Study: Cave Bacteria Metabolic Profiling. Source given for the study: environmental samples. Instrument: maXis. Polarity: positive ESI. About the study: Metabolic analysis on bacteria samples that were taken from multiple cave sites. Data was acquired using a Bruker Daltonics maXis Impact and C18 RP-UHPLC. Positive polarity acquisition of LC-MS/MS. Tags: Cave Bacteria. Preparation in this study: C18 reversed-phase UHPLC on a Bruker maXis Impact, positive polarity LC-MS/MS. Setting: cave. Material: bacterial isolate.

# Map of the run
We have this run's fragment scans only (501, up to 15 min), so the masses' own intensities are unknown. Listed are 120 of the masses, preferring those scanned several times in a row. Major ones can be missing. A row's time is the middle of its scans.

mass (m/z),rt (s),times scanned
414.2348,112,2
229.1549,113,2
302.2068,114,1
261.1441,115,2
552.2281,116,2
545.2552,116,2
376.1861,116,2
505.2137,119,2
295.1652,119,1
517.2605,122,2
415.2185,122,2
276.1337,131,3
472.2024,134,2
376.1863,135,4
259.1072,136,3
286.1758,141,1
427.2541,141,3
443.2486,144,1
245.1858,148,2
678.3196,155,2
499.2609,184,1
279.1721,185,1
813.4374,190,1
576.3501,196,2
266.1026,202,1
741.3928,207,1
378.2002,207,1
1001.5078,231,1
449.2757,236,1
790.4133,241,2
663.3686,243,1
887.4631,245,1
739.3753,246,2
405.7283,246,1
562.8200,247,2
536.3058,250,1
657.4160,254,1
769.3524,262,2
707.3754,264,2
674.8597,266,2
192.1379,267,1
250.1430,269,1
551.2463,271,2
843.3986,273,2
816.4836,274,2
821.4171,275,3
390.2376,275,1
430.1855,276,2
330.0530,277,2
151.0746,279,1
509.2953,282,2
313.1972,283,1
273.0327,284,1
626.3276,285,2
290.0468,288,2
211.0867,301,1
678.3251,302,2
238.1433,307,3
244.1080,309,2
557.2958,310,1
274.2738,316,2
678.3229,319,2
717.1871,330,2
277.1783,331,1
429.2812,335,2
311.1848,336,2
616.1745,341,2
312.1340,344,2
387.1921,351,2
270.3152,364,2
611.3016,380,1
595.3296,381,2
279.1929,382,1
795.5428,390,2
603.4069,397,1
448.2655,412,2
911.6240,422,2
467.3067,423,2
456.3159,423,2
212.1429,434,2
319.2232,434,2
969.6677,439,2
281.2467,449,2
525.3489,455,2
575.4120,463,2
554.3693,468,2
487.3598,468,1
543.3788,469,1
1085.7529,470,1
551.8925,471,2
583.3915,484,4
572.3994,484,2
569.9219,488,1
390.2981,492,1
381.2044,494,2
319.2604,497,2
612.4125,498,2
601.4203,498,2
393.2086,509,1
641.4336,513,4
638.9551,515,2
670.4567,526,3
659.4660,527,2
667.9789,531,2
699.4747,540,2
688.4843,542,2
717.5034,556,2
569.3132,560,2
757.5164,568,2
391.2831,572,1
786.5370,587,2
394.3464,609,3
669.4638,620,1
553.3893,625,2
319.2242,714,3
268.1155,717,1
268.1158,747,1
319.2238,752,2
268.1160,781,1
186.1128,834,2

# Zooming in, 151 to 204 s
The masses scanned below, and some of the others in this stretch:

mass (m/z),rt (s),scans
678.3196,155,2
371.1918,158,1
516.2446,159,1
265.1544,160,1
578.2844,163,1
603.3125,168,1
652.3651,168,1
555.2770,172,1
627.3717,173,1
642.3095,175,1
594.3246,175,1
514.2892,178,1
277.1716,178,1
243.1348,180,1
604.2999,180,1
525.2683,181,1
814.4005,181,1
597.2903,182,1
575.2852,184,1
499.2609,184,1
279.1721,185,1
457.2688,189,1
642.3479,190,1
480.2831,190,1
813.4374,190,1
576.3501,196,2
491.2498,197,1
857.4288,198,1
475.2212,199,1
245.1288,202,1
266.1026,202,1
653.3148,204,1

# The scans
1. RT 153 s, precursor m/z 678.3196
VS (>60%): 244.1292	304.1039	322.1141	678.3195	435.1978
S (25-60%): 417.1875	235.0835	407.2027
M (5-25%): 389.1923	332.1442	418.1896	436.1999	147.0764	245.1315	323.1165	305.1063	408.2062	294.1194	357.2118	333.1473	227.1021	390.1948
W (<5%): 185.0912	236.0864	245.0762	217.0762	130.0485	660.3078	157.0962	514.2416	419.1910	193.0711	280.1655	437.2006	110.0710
Ion formula probably C29H44N9O10+.
Annotated peaks:
  147.0764 C5H11N2O3+
  678.3195 precursor

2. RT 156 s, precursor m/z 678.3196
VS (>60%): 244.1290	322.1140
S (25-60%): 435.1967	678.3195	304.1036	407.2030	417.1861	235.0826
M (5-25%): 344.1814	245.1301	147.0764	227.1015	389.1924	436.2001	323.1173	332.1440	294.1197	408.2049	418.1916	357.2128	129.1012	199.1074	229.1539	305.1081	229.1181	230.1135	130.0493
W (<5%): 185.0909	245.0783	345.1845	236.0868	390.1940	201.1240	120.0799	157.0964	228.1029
Ion formula probably C29H44N9O10+.
Annotated peaks:
  130.0493 C5H8NO3+
  147.0764 C5H11N2O3+
  678.3195 precursor

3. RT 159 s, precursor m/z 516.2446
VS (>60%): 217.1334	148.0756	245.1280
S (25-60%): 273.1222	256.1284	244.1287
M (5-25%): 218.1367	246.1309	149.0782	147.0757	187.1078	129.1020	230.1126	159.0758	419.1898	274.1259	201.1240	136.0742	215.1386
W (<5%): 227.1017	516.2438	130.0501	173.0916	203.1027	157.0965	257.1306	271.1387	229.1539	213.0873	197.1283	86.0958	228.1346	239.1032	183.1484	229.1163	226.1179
Ion formula probably C25H34N5O7+.
Annotated peaks:
  129.1020 C6H13N2O+
  130.0501 C5H8NO3+
  147.0757 C5H11N2O3+
  148.0756 C9H10NO+
  159.0758 C6H11N2O3+
  173.0916 C7H13N2O3+
  187.1078 C8H15N2O3+
  201.1240 C9H17N2O3+
  215.1386 C10H19N2O3+
  217.1334 C13H17N2O+
  227.1017 C10H15N2O4+
  230.1126 C9H16N3O4+
  244.1287 C10H18N3O4+
  245.1280 C14H17N2O2+
  419.1898 C20H27N4O6+ loss of C5H7NO
  516.2438 precursor

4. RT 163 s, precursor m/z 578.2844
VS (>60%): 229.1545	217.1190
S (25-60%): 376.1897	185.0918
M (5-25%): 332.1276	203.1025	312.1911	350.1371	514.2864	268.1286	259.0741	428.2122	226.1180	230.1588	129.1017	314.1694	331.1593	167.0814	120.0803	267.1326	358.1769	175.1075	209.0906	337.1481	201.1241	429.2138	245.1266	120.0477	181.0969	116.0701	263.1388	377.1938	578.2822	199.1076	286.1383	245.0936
Ion C24H44N5O9S+, likely [M+H]+ of C24H43N5O9S; structure open.
Annotated peaks:
  116.0701 C5H10NO2+
  120.0477 C4H10NOS+
  120.0803 C8H10N+
  129.1017 C6H13N2O+
  167.0814 C8H11N2O2+
  175.1075 C7H15N2O3+
  181.0969 C9H13N2O2+
  185.0918 C8H13N2O3+
  199.1076 C9H15N2O3+
  201.1241 C9H17N2O3+
  203.1025 C8H15N2O4+
  217.1190 C9H17N2O4+
  226.1180 C10H16N3O3+
  229.1545 C11H21N2O3+
  263.1388 C14H19N2O3+
  268.1286 C12H18N3O4+
  578.2822 precursor

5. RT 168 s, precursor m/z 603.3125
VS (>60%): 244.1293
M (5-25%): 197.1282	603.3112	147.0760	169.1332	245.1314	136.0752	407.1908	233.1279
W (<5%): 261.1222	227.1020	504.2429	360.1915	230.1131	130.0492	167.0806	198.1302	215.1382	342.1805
Likely CC(C)C(N)C(=O)N1CCCC1C(=O)NC(Cc1ccc(O)cc1)C(=O)N1CCCC1C(=O)NC(CCC(N)=O)C(=O)O or a close isomer (C29H42N6O8, [M+H]+). Likely class: Polypeptides.
Annotated peaks:
  136.0752 C8H10NO+
  147.0760 C5H11N2O3+
  169.1332 C9H17N2O+
  197.1282 C10H17N2O2+
  233.1279 C13H17N2O2+
  244.1293 C10H18N3O4+
  603.3112 precursor

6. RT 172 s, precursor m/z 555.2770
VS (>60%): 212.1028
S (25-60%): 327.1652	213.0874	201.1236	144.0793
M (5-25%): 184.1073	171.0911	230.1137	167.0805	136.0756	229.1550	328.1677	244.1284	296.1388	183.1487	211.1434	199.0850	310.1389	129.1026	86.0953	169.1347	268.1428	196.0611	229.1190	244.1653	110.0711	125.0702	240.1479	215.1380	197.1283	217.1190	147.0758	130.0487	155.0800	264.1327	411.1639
Ion C24H39N6O9+, likely [M+H]+ of C24H38N6O9; structure open. Likely class: Polypeptides.
Annotated peaks:
  86.0953 C5H12N+
  110.0711 C5H8N3+
  125.0702 C6H9N2O+
  129.1026 C6H13N2O+
  136.0756 C8H10NO+
  144.0793 C10H10N+
  147.0758 C5H11N2O3+
  167.0805 C8H11N2O2+
  169.1347 C9H17N2O+
  171.0911 C11H11N2+
  183.1487 C10H19N2O+
  184.1073 C8H14N3O2+
  197.1283 C10H17N2O2+
  201.1236 C9H17N2O3+
  211.1434 C11H19N2O2+
  212.1028 C9H14N3O3+
  215.1380 C10H19N2O3+
  229.1550 C11H21N2O3+
  230.1137 C9H16N3O4+
  244.1284 C10H18N3O4+
  244.1653 C11H22N3O3+
Chance of each structure for C24H38N6O9 [M+H]+:
  0.07 CCC(C)C(NC(=O)C(N)CC(=O)O)C(=O)N1CCCC1C(=O)NC(CC(N)=O)C(=O)N1CCCC1C(=O)O (in silico)
  0.03 CC(C)CC(NC(=O)C(N)CC(=O)O)C(=O)N1CCCC1C(=O)NC(CC(N)=O)C(=O)N1CCCC1C(=O)O (in silico)
  0.90 other

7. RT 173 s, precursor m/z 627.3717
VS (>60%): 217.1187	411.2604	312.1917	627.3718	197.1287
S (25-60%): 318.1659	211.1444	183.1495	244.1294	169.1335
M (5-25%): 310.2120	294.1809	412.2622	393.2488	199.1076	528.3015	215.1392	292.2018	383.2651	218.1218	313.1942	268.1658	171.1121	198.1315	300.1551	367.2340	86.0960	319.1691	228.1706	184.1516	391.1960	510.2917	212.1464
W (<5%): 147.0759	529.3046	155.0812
Tentatively CCC(C)C(NC(=O)C1CCCN1C(=O)C(N)C(C)C)C(=O)NC(C(=O)N1CCCC1C(=O)NC(C(=O)O)C(C)O)C(C)O or a related isomer (C29H50N6O9, [M+H]+). Likely class: Polypeptides.
Annotated peaks:
  86.0960 C5H12N+
  147.0759 C5H11N2O3+
  155.0812 C7H11N2O2+
  169.1335 C9H17N2O+
  171.1121 C8H15N2O2+
  183.1495 C10H19N2O+
  197.1287 C10H17N2O2+
  199.1076 C9H15N2O3+
  211.1444 C11H19N2O2+
  215.1392 C10H19N2O3+
  228.1706 C11H22N3O2+
  244.1294 C10H18N3O4+
  268.1658 C13H22N3O3+
  292.2018 C16H26N3O2+
  510.2917 C24H40N5O7+
  528.3015 C24H42N5O8+ loss of C5H9NO
  627.3718 precursor
Chance of each structure for C29H50N6O9 [M+H]+:
  0.38 CCC(C)C(NC(=O)C1CCCN1C(=O)C(N)C(C)C)C(=O)NC(C(=O)N1CCCC1C(=O)NC(C(=O)O)C(C)O)C(C)O
  0.04 CC(C)CC(NC(=O)C1CCCN1C(=O)C(N)C(C)C)C(=O)NC(C(=O)N1CCCC1C(=O)NC(C(=O)O)C(C)O)C(C)O (in silico)
  0.58 other

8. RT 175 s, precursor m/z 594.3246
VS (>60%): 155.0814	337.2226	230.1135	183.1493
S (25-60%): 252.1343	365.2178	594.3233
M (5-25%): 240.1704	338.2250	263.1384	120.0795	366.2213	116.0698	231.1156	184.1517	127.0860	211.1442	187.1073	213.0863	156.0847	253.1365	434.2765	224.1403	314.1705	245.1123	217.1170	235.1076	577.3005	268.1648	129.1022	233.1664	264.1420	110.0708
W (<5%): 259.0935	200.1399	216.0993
Tentatively CCC(C)C(NC(=O)C1CCCN1C(=O)CNC(=O)C1CCCN1)C(=O)N1CCCC1C(=O)NC(CC(N)=O)C(=O)O or a related isomer (C27H43N7O8, [M+H]+).
Annotated peaks:
  110.0708 C5H8N3+
  120.0795 C8H10N+
  127.0860 C6H11N2O+
  129.1022 C6H13N2O+
  155.0814 C7H11N2O2+
  183.1493 C10H19N2O+
  187.1073 C8H15N2O3+
  200.1399 C9H18N3O2+
  211.1442 C11H19N2O2+
  224.1403 C11H18N3O2+
  233.1664 C14H21N2O+
  235.1076 C12H15N2O3+
  240.1704 C12H22N3O2+
  252.1343 C12H18N3O3+
  263.1384 C14H19N2O3+
  577.3005 C27H41N6O8+ loss of NH3
  594.3233 precursor

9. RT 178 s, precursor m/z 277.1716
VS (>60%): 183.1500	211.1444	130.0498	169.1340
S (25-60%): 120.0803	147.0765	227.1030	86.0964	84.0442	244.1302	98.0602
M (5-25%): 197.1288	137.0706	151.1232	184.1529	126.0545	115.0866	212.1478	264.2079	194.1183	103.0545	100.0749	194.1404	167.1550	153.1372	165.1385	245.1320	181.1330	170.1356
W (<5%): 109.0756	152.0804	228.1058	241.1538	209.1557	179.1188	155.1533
By mass alone: 115.0866 C5H11N2O+, 86.0964 C5H12N+.

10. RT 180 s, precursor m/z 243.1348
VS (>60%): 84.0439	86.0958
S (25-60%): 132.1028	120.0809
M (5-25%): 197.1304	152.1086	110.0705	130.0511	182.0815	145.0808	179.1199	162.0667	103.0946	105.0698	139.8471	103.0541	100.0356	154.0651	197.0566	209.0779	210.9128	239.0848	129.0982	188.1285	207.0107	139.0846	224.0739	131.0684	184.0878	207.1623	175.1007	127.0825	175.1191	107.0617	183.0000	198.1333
Ion formula probably C11H19N2O4+. Likely class: Carboxylic acids and derivatives.
Annotated peaks:
  84.0439 C4H6NO+
  86.0958 C5H12N+
  103.0541 C8H7+
  105.0698 C8H9+
  107.0617 C6H7N2+
  120.0809 C8H10N+
  130.0511 C5H8NO3+
  132.1028 C6H14NO2+
  152.1086 C9H14NO+ loss of C2H5NO3
  154.0651 C11H8N+
  179.1199 C10H15N2O+ loss of CH2O2 + H2O
  182.0815 C9H12NO3+ loss of C2H7NO
  188.1285 C9H18NO3+ loss of C2HNO
  197.1304 C10H17N2O2+ loss of CH2O2

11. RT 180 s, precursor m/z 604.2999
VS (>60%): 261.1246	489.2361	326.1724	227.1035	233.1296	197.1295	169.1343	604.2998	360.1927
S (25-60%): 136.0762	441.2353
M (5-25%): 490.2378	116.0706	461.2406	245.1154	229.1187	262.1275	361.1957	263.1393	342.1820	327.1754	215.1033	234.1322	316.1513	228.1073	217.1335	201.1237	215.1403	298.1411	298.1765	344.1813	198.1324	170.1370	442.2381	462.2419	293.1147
Likely beta-casochemotide-1, CC(C)C(NC(=O)C1CCCN1C(=O)C(N)Cc1ccc(O)cc1)C(=O)NC(CCC(=O)O)C(=O)N1CCCC1C(=O)O or a close isomer (C29H41N5O9, [M+H]+). Likely class: Polypeptides.
Annotated peaks:
  116.0706 C5H10NO2+
  136.0762 C8H10NO+
  169.1343 C9H17N2O+
  197.1295 C10H17N2O2+
  201.1237 C9H17N2O3+
  215.1033 C9H15N2O4+
  215.1403 C10H19N2O3+
  217.1335 C13H17N2O+
  227.1035 C10H15N2O4+
  229.1187 C10H17N2O4+
  233.1296 C13H17N2O2+
  263.1393 C14H19N2O3+
  298.1765 C14H24N3O4+
  342.1820 C19H24N3O3+
  489.2361 C24H33N4O7+
  604.2998 precursor

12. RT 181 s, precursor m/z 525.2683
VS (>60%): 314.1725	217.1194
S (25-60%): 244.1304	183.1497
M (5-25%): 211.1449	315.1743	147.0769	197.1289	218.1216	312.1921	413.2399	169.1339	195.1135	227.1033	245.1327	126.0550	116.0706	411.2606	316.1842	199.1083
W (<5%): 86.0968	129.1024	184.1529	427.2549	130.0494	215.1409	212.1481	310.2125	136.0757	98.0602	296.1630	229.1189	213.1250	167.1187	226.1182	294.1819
Ion C23H37N6O8+, likely [M+H]+ of C23H36N6O8; structure open. Likely class: Polypeptides. This scan alone may not settle the call.
Annotated peaks:
  86.0968 C5H12N+
  116.0706 C5H10NO2+
  126.0550 C6H8NO2+
  129.1024 C6H13N2O+
  147.0769 C5H11N2O3+
  169.1339 C9H17N2O+
  183.1497 C10H19N2O+
  195.1135 C10H15N2O2+
  197.1289 C10H17N2O2+
  199.1083 C9H15N2O3+
  211.1449 C11H19N2O2+
  244.1304 C10H18N3O4+
  312.1921 C15H26N3O4+

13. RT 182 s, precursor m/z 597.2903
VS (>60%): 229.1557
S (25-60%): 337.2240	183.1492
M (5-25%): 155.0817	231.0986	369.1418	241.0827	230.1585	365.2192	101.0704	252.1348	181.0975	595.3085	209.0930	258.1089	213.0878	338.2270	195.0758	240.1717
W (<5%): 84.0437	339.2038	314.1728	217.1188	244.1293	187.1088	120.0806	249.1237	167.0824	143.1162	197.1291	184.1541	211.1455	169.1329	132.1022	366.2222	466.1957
Ion C26H41N6O10+, likely [M+H]+ of C26H40N6O10; structure open.
Annotated peaks:
  84.0437 C4H6NO+
  101.0704 C4H9N2O+
  155.0817 C7H11N2O2+
  181.0975 C9H13N2O2+
  183.1492 C10H19N2O+
  195.0758 C9H11N2O3+
  209.0930 C10H13N2O3+
  229.1557 C11H21N2O3+
  240.1717 C12H22N3O2+
  244.1293 C10H18N3O4+
  252.1348 C12H18N3O3+
  258.1089 C10H16N3O5+
  369.1418 C15H21N4O7+

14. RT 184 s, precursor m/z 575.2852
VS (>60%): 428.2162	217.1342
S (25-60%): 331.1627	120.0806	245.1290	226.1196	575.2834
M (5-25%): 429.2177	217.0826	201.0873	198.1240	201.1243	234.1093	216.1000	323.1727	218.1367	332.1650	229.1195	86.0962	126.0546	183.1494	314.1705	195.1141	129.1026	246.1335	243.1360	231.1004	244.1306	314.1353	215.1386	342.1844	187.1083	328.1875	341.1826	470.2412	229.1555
Likely NC(=O)CCC(NC(=O)C1CCCN1C(=O)C1CCCN1C(=O)C(N)Cc1ccccc1)C(=O)NC(CO)C(=O)O or a close isomer (C27H38N6O8, [M+H]+). Likely class: Polypeptides.
Annotated peaks:
  86.0962 C5H12N+
  120.0806 C8H10N+
  126.0546 C6H8NO2+
  129.1026 C6H13N2O+
  183.1494 C10H19N2O+
  187.1083 C8H15N2O3+
  195.1141 C10H15N2O2+
  198.1240 C9H16N3O2+
  201.1243 C9H17N2O3+
  215.1386 C10H19N2O3+
  217.1342 C13H17N2O+
  226.1196 C10H16N3O3+
  229.1555 C11H21N2O3+
  234.1093 C8H16N3O5+
  245.1290 C14H17N2O2+
  470.2412 C24H32N5O5+
  575.2834 precursor

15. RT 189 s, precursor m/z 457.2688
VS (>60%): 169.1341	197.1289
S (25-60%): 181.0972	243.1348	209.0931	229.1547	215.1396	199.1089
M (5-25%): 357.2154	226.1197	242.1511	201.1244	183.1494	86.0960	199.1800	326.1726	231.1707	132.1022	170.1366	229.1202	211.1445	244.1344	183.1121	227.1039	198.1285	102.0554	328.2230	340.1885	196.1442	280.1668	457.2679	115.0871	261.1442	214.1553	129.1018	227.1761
Ion C21H37N4O7+, likely [M+H]+ of C21H36N4O7; structure open. This scan alone may not settle the call.
Annotated peaks:
  86.0960 C5H12N+
  102.0554 C4H8NO2+
  115.0871 C5H11N2O+
  129.1018 C6H13N2O+
  132.1022 C6H14NO2+
  169.1341 C9H17N2O+
  181.0972 C9H13N2O2+
  183.1121 C9H15N2O2+
  183.1494 C10H19N2O+
  196.1442 C10H18N3O+
  197.1289 C10H17N2O2+
  198.1285 C14H16N+
  199.1089 C9H15N2O3+
  199.1800 C11H23N2O+
  201.1244 C9H17N2O3+
  209.0931 C10H13N2O3+
  211.1445 C11H19N2O2+
  214.1553 C10H20N3O2+
  215.1396 C10H19N2O3+
  226.1197 C10H16N3O3+
  227.1039 C10H15N2O4+
  227.1761 C12H23N2O2+
  229.1547 C11H21N2O3+
  231.1707 C11H23N2O3+
  242.1511 C11H20N3O3+
  243.1348 C11H19N2O4+
  244.1344 C15H18NO2+
  261.1442 C11H21N2O5+
  328.2230 C16H30N3O4+
  340.1885 C16H26N3O5+
  357.2154 C16H29N4O5+
  457.2679 precursor

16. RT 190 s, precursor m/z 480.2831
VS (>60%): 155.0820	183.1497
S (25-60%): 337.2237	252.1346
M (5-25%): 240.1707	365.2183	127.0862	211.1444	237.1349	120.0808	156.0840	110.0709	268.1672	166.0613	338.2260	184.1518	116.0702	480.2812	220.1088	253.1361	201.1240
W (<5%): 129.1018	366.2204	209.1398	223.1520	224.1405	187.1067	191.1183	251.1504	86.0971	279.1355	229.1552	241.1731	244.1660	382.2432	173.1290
Tentatively CCC(C)C(NC(=O)C1CCCN1C(=O)CNC(=O)C1CCCN1)C(=O)N1CCCC1C(=O)O or a related isomer (C23H37N5O6, [M+H]+). Likely class: Polypeptides.
Annotated peaks:
  110.0709 C5H8N3+
  116.0702 C5H10NO2+
  120.0808 C8H10N+
  127.0862 C6H11N2O+
  129.1018 C6H13N2O+
  155.0820 C7H11N2O2+
  166.0613 C7H8N3O2+
  183.1497 C10H19N2O+
  187.1067 C8H15N2O3+
  201.1240 C9H17N2O3+
  211.1444 C11H19N2O2+
  220.1088 C11H14N3O2+
  224.1405 C11H18N3O2+
  240.1707 C12H22N3O2+
  252.1346 C12H18N3O3+
  365.2183 C18H29N4O4+
  480.2812 precursor

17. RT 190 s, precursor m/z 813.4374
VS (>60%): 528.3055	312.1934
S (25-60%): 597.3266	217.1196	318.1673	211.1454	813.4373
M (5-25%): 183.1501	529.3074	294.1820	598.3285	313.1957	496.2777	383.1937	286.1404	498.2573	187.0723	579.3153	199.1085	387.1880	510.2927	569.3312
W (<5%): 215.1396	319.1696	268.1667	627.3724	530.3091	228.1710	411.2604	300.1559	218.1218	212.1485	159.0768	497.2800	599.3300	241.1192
Ion C36H61N8O13+, likely [M+H]+ of C36H60N8O13; structure open.
Annotated peaks:
  183.1501 C10H19N2O+
  199.1085 C9H15N2O3+
  211.1454 C11H19N2O2+
  215.1396 C10H19N2O3+
  813.4373 precursor

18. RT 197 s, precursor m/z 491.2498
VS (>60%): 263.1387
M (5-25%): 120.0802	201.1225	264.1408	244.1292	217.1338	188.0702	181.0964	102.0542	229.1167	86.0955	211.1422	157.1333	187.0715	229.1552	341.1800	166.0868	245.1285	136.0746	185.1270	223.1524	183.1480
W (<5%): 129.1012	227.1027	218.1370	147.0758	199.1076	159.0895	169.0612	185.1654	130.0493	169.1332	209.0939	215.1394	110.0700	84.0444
Ion C24H35N4O7+, likely [M+H]+ of C24H34N4O7; structure open.
Annotated peaks:
  86.0955 C5H12N+
  102.0542 C4H8NO2+
  120.0802 C8H10N+
  129.1012 C6H13N2O+
  130.0493 C5H8NO3+
  147.0758 C5H11N2O3+
  157.1333 C8H17N2O+
  166.0868 C9H12NO2+
  169.0612 C7H9N2O3+
  169.1332 C9H17N2O+
  181.0964 C9H13N2O2+
  183.1480 C10H19N2O+
  185.1270 C9H17N2O2+
  185.1654 C10H21N2O+
  187.0715 C7H11N2O4+
  188.0702 C11H10NO2+
  199.1076 C9H15N2O3+
  201.1225 C9H17N2O3+
  217.1338 C13H17N2O+
  227.1027 C10H15N2O4+
  229.1552 C11H21N2O3+
  244.1292 C10H18N3O4+
  245.1285 C14H17N2O2+
  263.1387 C14H19N2O3+
Chance of each structure for C24H34N4O7 [M+H]+:
  0.11 CC(C)C(NC(=O)C(N)CCC(=O)O)C(=O)N1CCCC1C(=O)NC(Cc1ccccc1)C(=O)O (in silico)
  0.10 CCC(C)C(NC(=O)C(N)CC(=O)O)C(=O)N1CCCC1C(=O)NC(Cc1ccccc1)C(=O)O
  0.79 other

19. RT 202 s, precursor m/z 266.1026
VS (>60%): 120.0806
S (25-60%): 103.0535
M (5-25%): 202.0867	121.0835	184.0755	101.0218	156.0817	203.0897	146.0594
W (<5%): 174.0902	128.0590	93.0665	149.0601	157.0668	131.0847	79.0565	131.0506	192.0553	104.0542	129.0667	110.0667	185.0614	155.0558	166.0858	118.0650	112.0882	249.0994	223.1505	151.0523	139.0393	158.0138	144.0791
Tentatively N-succinyl-phenylalanine, O=C(O)CCC(=O)NC(Cc1ccccc1)C(=O)O (C13H15NO5, [M+H]+). Likely class: Carboxylic acids and derivatives.
Annotated peaks:
  101.0218 C4H5O3+
  103.0535 C8H7+
  120.0806 C8H10N+
  146.0594 C9H8NO+
  156.0817 C11H10N+
  174.0902 C11H12NO+ loss of C2H4O4
  184.0755 C12H10NO+
  202.0867 C12H12NO2+ loss of CH2O2 + H2O
Chance of each structure for C13H15NO5 [M+H]+:
  0.68 N-succinyl-phenylalanine, O=C(O)CCC(=O)NC(Cc1ccccc1)C(=O)O
  0.32 other

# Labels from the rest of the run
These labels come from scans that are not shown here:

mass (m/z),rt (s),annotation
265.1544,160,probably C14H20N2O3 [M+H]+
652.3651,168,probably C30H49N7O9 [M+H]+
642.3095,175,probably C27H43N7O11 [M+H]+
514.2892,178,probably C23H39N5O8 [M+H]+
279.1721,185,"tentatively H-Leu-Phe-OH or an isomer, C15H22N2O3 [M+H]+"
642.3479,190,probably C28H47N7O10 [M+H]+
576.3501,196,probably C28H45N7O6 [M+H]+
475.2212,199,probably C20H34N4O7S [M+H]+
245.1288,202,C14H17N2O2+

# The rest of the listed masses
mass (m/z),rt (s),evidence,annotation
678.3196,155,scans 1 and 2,tentatively C29H44N9O10+
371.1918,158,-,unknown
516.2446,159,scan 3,tentatively C25H34N5O7+
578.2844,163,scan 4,probably C24H43N5O9S [M+H]+
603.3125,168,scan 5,"likely CC(C)C(N)C(=O)N1CCCC1C(=O)NC(Cc1ccc(O)cc1)C(=O)N1CCCC1C(=O)NC(CCC(N)=O)C(=O)O or an isomer, C29H42N6O8 [M+H]+"
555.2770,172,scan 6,probably C24H38N6O9 [M+H]+
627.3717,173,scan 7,"tentatively CCC(C)C(NC(=O)C1CCCN1C(=O)C(N)C(C)C)C(=O)NC(C(=O)N1CCCC1C(=O)NC(C(=O)O)C(C)O)C(C)O or an isomer, C29H50N6O9 [M+H]+"
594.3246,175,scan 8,"tentatively CCC(C)C(NC(=O)C1CCCN1C(=O)CNC(=O)C1CCCN1)C(=O)N1CCCC1C(=O)NC(CC(N)=O)C(=O)O or an isomer, C27H43N7O8 [M+H]+"
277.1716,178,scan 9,unknown
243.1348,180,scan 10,tentatively C11H19N2O4+
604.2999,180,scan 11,"likely beta-casochemotide-1 or an isomer, C29H41N5O9 [M+H]+"
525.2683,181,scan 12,probably C23H36N6O8 [M+H]+
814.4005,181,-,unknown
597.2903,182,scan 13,probably C26H40N6O10 [M+H]+
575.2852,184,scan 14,"likely NC(=O)CCC(NC(=O)C1CCCN1C(=O)C1CCCN1C(=O)C(N)Cc1ccccc1)C(=O)NC(CO)C(=O)O or an isomer, C27H38N6O8 [M+H]+"
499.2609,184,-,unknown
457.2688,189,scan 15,probably C21H36N4O7 [M+H]+
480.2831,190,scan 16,"tentatively CCC(C)C(NC(=O)C1CCCN1C(=O)CNC(=O)C1CCCN1)C(=O)N1CCCC1C(=O)O or an isomer, C23H37N5O6 [M+H]+"
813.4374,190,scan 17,probably C36H60N8O13 [M+H]+
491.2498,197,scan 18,probably C24H34N4O7 [M+H]+
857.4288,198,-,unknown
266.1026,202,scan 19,"tentatively N-succinyl-phenylalanine, C13H15NO5 [M+H]+"
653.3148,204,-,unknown